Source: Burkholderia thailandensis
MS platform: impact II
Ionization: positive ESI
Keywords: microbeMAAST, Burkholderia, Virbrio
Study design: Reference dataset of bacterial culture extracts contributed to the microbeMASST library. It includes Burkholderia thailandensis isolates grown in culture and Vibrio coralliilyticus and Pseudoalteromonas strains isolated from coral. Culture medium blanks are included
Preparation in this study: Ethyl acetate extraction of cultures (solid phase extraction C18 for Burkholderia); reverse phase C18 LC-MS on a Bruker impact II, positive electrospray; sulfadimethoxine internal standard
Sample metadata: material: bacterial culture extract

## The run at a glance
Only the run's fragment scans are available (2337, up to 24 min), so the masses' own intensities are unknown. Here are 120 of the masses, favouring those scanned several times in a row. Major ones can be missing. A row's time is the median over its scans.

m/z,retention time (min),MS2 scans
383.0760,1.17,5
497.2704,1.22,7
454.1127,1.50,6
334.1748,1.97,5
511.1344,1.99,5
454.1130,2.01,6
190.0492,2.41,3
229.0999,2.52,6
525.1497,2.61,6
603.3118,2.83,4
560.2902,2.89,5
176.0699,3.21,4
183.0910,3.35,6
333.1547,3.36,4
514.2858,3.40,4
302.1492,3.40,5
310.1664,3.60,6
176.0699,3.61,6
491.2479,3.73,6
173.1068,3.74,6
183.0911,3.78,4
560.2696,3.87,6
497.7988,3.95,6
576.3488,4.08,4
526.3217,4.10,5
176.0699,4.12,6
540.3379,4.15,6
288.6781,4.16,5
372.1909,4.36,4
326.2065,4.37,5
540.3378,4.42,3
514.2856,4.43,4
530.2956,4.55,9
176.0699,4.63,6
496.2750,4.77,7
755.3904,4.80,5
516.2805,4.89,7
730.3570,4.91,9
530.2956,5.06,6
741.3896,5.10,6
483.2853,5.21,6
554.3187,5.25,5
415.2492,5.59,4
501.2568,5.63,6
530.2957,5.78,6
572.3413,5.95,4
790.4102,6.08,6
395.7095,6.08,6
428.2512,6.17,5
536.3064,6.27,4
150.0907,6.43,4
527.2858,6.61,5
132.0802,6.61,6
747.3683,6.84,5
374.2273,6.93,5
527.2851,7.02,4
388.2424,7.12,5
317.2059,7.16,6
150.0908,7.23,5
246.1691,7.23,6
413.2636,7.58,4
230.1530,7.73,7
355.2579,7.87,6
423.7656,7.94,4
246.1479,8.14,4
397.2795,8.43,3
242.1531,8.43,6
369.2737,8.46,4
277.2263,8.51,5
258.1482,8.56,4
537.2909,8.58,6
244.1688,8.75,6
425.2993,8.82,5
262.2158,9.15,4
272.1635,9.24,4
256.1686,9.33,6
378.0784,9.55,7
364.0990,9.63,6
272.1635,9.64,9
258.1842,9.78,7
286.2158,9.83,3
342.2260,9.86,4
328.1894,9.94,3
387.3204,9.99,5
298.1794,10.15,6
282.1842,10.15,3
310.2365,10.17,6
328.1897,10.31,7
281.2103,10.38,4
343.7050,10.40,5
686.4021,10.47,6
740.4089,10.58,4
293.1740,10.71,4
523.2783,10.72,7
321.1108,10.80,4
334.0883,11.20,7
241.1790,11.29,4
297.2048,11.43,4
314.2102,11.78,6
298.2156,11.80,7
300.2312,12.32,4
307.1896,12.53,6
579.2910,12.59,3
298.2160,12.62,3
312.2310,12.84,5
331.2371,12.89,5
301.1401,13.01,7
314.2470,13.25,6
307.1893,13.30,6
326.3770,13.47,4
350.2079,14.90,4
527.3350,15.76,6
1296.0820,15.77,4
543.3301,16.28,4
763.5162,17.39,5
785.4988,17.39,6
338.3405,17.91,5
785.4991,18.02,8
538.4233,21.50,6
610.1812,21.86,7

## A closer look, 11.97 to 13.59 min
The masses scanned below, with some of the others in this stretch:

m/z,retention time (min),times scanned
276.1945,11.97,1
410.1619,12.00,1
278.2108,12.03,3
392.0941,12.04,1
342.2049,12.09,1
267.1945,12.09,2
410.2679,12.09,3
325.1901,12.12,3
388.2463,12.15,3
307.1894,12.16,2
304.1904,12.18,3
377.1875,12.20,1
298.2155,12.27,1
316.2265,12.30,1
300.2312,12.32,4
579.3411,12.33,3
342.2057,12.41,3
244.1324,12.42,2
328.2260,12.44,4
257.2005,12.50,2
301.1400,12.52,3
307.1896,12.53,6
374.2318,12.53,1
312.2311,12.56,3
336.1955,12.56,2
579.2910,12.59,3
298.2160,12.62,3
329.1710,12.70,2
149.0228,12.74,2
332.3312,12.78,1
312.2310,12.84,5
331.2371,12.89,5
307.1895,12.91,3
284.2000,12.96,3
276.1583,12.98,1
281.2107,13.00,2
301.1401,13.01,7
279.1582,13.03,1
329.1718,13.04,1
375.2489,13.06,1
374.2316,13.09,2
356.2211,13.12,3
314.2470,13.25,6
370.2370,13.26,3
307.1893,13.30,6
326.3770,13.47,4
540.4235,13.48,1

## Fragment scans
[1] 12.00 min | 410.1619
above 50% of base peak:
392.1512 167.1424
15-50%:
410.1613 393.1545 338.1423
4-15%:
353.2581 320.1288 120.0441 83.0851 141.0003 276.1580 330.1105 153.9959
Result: Precursor loses H2O to 392.1512. By mass alone: 167.1424 C11H19O+, 83.0851 C6H11+. Candidate ion formulas, none certain: C19H26FN3O4P+, score 0.10. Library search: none.

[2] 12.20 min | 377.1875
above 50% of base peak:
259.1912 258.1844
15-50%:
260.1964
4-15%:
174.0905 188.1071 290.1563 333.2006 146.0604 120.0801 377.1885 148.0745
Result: By mass alone: 120.0801 C8H10N+. Candidate ion formulas, none certain: C20H29N2O3S+, score 0.37. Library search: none.

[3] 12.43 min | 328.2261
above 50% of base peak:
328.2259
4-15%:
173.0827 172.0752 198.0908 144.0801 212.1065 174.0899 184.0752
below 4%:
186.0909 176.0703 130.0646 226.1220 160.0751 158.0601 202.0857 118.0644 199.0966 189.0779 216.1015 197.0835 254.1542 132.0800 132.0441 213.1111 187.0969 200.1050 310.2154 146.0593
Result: Best formula C21H29NO2 as [M+H]+; not identified further.
Annotated peaks:
  118.0644 C8H8N+
  130.0646 C9H8N+
  132.0441 C8H6NO+
  132.0800 C9H10N+
  144.0801 C10H10N+
  146.0593 C9H8NO+
  158.0601 C10H8NO+
  160.0751 C10H10NO+
  172.0752 C11H10NO+
  173.0827 C11H11NO+•
  174.0899 C11H12NO+
  176.0703 C10H10NO2+
  184.0752 C12H10NO+
  186.0909 C12H12NO+
  189.0779 C11H11NO2+•
  197.0835 C13H11NO+•
  198.0908 C13H12NO+
  202.0857 C12H12NO2+
  212.1065 C14H14NO+
  216.1015 C13H14NO2+
  226.1220 C15H16NO+
  310.2154 C21H28NO+
  328.2259 precursor

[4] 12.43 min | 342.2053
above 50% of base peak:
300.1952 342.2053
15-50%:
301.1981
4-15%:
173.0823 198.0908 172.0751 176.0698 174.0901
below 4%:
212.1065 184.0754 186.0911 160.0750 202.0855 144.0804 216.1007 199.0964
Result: Ion formula C21H28NO3+; adduct and structure open. Class: Quinolines and derivatives.
Annotated peaks:
  172.0751 C11H10NO+
  174.0901 C11H12NO+
  176.0698 C10H10NO2+
  198.0908 C13H12NO+
  300.1952 C19H26NO2+
  342.2053 precursor

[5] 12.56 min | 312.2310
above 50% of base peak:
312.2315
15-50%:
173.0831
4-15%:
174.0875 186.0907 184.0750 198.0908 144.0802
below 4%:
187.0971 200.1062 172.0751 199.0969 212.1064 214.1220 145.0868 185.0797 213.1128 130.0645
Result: Tentatively CCCCCCCCC=CCc1[nH]c2ccccc2c(=O)c1C or a related isomer (C21H29NO, [M+H]+). Class: Quinolines and derivatives.
Annotated peaks:
  144.0802 C10H10N+
  172.0751 C11H10NO+
  173.0831 C11H11NO+•
  184.0750 C12H10NO+
  186.0907 C12H12NO+
  198.0908 C13H12NO+
  200.1062 C13H14NO+
  212.1064 C14H14NO+
  312.2315 precursor

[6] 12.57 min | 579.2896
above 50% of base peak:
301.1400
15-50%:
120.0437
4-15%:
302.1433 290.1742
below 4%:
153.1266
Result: Ion formula C32H44NaO8+; adduct and structure open.
Annotated peaks:
  301.1400 C16H22NaO4+

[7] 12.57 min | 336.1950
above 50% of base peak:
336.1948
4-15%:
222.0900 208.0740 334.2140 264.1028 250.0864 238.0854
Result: Ion formula C22H26NO2+; adduct and structure open.
Annotated peaks:
  208.0740 C14H10NO+
  222.0900 C15H12NO+
  238.0854 C15H12NO2+
  336.1948 precursor

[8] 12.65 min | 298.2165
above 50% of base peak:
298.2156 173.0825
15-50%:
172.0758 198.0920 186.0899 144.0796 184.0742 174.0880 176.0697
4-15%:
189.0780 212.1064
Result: Ion C20H28NO+, likely [M+H]+ of C20H27NO; structure open. Class: Quinolines and derivatives.
Structure candidates for C20H27NO [M+H]+, most likely first:
  11% 3-ethyl-2-non-1-enyl-1H-quinolin-4-one, CCCCCCCC=Cc1[nH]c2ccccc2c(=O)c1CC
  7% 1,3-dimethyl-2-[(E)-non-2-enyl]quinolin-4-one, CCCCCCC=CCc1c(C)c(=O)c2ccccc2n1C
  6% 2-dec-2-enyl-3-methyl-1H-quinolin-4-one, CCCCCCCC=CCc1[nH]c2ccccc2c(=O)c1C (in silico)
  4% 2-[(E)-dec-1-enyl]-1-methylquinolin-4-one, CCCCCCCCC=Cc1cc(=O)c2ccccc2n1C
  72% something else
Annotated peaks:
  144.0796 C10H10N+
  172.0758 C11H10NO+
  173.0825 C11H11NO+•
  186.0899 C12H12NO+
  212.1064 C14H14NO+
  298.2156 precursor

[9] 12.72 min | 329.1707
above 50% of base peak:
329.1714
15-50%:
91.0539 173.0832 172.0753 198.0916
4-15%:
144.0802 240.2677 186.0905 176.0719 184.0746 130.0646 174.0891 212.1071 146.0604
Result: Tentative composition C18H26NaO4+. Another ion of the same compound would help confirm this.

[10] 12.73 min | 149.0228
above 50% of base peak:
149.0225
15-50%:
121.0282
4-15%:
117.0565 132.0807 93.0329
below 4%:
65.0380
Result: Ion formula C8H5O3+; adduct and structure open.
Annotated peaks:
  65.0380 C5H5+
  93.0329 C6H5O+
  121.0282 C7H5O2+
  149.0225 precursor

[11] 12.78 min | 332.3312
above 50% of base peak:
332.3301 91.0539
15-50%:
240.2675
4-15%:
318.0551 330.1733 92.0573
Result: Benzyl-dimethyl-tetradecylammonium, CCCCCCCCCCCCCC[N+](C)(C)Cc1ccccc1 or a close isomer (C23H42N, [M]+).
Annotated peaks:
  91.0539 C7H7+
  240.2675 C16H34N+
  332.3301 precursor

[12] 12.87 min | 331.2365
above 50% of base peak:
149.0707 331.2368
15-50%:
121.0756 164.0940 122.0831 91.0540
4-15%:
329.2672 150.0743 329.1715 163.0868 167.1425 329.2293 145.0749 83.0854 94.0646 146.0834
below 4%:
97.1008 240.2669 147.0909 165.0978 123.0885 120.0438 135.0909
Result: Tentative composition C20H31N2O2+.
Annotated peaks:
  83.0854 C6H11+
  91.0540 C7H7+
  94.0646 C6H8N+
  121.0756 C7H9N2+
  122.0831 C7H10N2+•
  145.0749 C9H9N2+
  149.0707 C8H9N2O+
  163.0868 C9H11N2O+
  164.0940 C9H12N2O+•
  167.1425 C11H19O+
  331.2368 precursor

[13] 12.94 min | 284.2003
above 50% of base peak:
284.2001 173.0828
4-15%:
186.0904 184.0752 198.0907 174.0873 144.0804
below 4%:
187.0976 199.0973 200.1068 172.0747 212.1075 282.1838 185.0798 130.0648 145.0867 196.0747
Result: [M+H]+ of C19H25NO; best candidate, uncertain: 3-methyl-2-[(E)-non-2-enyl]-1H-quinolin-4-one, CCCCCCC=CCc1[nH]c2ccccc2c(=O)c1C.
Structure candidates for C19H25NO [M+H]+, most likely first:
  62% 3-methyl-2-[(E)-non-2-enyl]-1H-quinolin-4-one, CCCCCCC=CCc1[nH]c2ccccc2c(=O)c1C
  6% 2-methyl-3-[(Z)-non-2-enyl]-1H-quinolin-4-one, CCCCCCC=CCc1c(C)[nH]c2ccccc2c1=O
  32% something else
Annotated peaks:
  144.0804 C10H10N+
  172.0747 C11H10NO+
  173.0828 C11H11NO+•
  184.0752 C12H10NO+
  186.0904 C12H12NO+
  198.0907 C13H12NO+
  200.1068 C13H14NO+
  284.2001 precursor

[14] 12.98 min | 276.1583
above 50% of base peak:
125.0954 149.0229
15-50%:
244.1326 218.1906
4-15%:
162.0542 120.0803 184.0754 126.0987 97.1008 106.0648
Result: Ion C16H22NO3+, likely [M+H]+ of C16H21NO3; structure open.
Annotated peaks:
  97.1008 C7H13+
  106.0648 C7H8N+
  120.0803 C8H10N+
  125.0954 C8H13O+
  149.0229 C8H5O3+
  162.0542 C9H8NO2+
  244.1326 C15H18NO2+

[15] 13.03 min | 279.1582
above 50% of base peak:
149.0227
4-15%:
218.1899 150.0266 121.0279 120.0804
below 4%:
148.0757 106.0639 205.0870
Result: Ion C16H23O4+, likely [M+H]+ of C16H22O4; structure open.
Structure candidates for C16H22O4 [M+H]+, most likely first:
  29% Dibutyl phthalate, CCCCOC(=O)c1ccccc1C(=O)OCCCC
  8% Octyl hydrogen phthalate, CCCCCCCCOC(=O)c1ccccc1C(=O)O
  7% Diisobutyl phthalate, CC(C)COC(=O)c1ccccc1C(=O)OCC(C)C
  6% 2-O-butan-2-yl 1-O-butyl benzene-1,2-dicarboxylate, CCCCOC(=O)c1ccccc1C(=O)OC(C)CC
  4% Butyl isobutyl phthalate, CCCCOC(=O)c1ccccc1C(=O)OCC(C)C
  46% something else
Annotated peaks:
  121.0279 C7H5O2+
  149.0227 C8H5O3+

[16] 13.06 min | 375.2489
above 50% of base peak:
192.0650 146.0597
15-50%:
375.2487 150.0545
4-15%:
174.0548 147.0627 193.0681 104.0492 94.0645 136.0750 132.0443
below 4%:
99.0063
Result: By mass alone: 136.0750 C8H10NO+, 104.0492 C7H6N+, 94.0645 C6H8N+. No confident formula. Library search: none.

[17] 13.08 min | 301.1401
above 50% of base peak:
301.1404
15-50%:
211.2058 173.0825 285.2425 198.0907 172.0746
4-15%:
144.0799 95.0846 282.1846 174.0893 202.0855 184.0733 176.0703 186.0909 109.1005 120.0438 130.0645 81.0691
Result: Elutes with scan 15, and together they fit one molecule, C16H22O4, as [M+H]+ there and [M+Na]+ here. So this ion is probably C16H22NaO4+.

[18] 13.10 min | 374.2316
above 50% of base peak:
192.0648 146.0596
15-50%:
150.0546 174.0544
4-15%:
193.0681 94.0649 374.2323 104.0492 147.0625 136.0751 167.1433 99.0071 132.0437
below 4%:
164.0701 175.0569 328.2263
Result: Tentative composition C22H32NO4+. Another ion of the same compound would help confirm this.
Annotated peaks:
  94.0649 C6H8N+
  99.0071 C4H3O3+
  104.0492 C7H6N+
  132.0437 C8H6NO+
  136.0751 C8H10NO+
  146.0596 C9H8NO+
  150.0546 C8H8NO2+
  167.1433 C11H19O+
  174.0544 C10H8NO2+
  192.0648 C10H10NO3+
  374.2323 precursor

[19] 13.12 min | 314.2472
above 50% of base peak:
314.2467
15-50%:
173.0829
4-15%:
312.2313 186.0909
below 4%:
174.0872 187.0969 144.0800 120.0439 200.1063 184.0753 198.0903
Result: Likely 3-methyl-2-undecyl-1H-quinolin-4-one, CCCCCCCCCCCc1[nH]c2ccccc2c(=O)c1C or a close isomer (C21H31NO, [M+H]+).
Annotated peaks:
  120.0439 C7H6NO+
  144.0800 C10H10N+
  173.0829 C11H11NO+•
  186.0909 C12H12NO+
  200.1063 C13H14NO+
  314.2467 precursor

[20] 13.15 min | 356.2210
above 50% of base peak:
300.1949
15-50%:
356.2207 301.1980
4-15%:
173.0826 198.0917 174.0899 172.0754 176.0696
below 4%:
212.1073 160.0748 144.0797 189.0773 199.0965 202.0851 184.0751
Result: Tentative composition C22H30NO3+.
Annotated peaks:
  172.0754 C11H10NO+
  174.0899 C11H12NO+
  176.0696 C10H10NO2+
  300.1949 C19H26NO2+
  356.2207 precursor

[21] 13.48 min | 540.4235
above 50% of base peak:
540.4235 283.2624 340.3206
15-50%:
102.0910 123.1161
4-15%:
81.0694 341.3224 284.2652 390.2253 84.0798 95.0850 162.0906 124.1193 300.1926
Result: Ion C31H58NO6+, likely [M+H]+ of C31H57NO6; structure open. Class: Fatty Acyls.
Structure candidates for C31H57NO6 [M+H]+, most likely first:
  23% CCCCCCCCCCCCCCCC(=O)OCCN1C(C)(C)CC(OC(=O)CCC(=O)O)CC1(C)C (in silico)
  77% something else
Annotated peaks:
  81.0694 C6H9+
  84.0798 C5H10N+
  95.0850 C7H11+
  102.0910 C5H12NO+
  123.1161 C9H15+
  162.0906 C10H12NO+
  283.2624 C18H35O2+
  340.3206 C21H42NO2+
  540.4235 precursor

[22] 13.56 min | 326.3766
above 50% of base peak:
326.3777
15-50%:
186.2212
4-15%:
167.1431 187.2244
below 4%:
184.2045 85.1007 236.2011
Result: Didecyl-dimethylammonium, CCCCCCCCCC[N+](C)(C)CCCCCCCCCC or a close isomer (C22H48N, [M]+). Class: Organonitrogen compounds.
Annotated peaks:
  85.1007 C6H13+
  184.2045 C12H26N+
  186.2212 C12H28N+
  326.3777 precursor

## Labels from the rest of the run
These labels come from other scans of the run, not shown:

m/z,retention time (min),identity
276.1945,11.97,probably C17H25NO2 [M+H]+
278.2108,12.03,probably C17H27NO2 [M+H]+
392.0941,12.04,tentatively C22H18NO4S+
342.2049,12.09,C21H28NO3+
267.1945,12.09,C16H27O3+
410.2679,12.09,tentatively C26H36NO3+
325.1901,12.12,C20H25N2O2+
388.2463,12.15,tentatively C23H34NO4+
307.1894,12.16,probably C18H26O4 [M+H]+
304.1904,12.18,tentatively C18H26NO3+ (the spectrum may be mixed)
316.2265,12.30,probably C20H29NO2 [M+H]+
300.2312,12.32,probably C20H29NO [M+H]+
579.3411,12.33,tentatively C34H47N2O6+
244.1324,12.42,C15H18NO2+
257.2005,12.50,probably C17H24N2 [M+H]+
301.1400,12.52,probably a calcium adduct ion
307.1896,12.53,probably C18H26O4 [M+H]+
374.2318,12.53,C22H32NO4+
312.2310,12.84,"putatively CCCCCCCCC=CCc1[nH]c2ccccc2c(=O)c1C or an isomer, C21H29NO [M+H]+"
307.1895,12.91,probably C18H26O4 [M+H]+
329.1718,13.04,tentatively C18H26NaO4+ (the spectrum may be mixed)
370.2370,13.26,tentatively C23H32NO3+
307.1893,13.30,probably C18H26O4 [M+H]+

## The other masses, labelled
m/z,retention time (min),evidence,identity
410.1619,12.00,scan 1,unknown
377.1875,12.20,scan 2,unknown
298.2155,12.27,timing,probably [M+H-H2O]+ of the molecule that gives 316.2265 (C20H29NO2)
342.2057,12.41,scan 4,C21H28NO3+
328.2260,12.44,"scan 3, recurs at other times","probably C21H29NO2 [M+H]+ (perhaps background, or a peak's tail)"
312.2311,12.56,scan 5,"tentatively CCCCCCCCC=CCc1[nH]c2ccccc2c(=O)c1C or an isomer, C21H29NO [M+H]+"
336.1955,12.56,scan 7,C22H26NO2+
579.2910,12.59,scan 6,C32H44NaO8+
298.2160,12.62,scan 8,probably C20H27NO [M+H]+
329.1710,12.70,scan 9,tentatively C18H26NaO4+
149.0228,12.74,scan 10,C8H5O3+
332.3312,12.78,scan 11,"Benzyl-dimethyl-tetradecylammonium or an isomer, C23H42N [M]+, usually a lab contaminant"
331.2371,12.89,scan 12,tentatively C20H31N2O2+
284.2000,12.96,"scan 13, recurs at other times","tentatively 3-methyl-2-[(E)-non-2-enyl]-1H-quinolin-4-one, C19H25NO [M+H]+ (perhaps background, or a peak's tail)"
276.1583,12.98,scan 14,probably C16H21NO3 [M+H]+
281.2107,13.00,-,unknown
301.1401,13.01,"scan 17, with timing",probably [M+Na]+ of the molecule that gives 279.1582 (C16H22O4)
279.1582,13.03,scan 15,probably C16H22O4 [M+H]+
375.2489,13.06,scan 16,unknown
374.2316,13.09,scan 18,tentatively C22H32NO4+
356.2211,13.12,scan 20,tentatively C22H30NO3+
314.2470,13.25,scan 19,"likely 3-methyl-2-undecyl-1H-quinolin-4-one or an isomer, C21H31NO [M+H]+"
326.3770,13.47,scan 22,"Didecyl-dimethylammonium or an isomer, C22H48N [M]+, usually a lab contaminant"
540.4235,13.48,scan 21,probably C31H57NO6 [M+H]+

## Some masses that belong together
- At 12.30 min, 2 masses probably come from one molecule, C20H29NO2: 316.2265 [M+H]+ and 298.2155 [M+H-H2O]+.
- At 13.03 min, 2 masses probably come from one molecule, C16H22O4: 279.1582 [M+H]+ and 301.1401 [M+Na]+.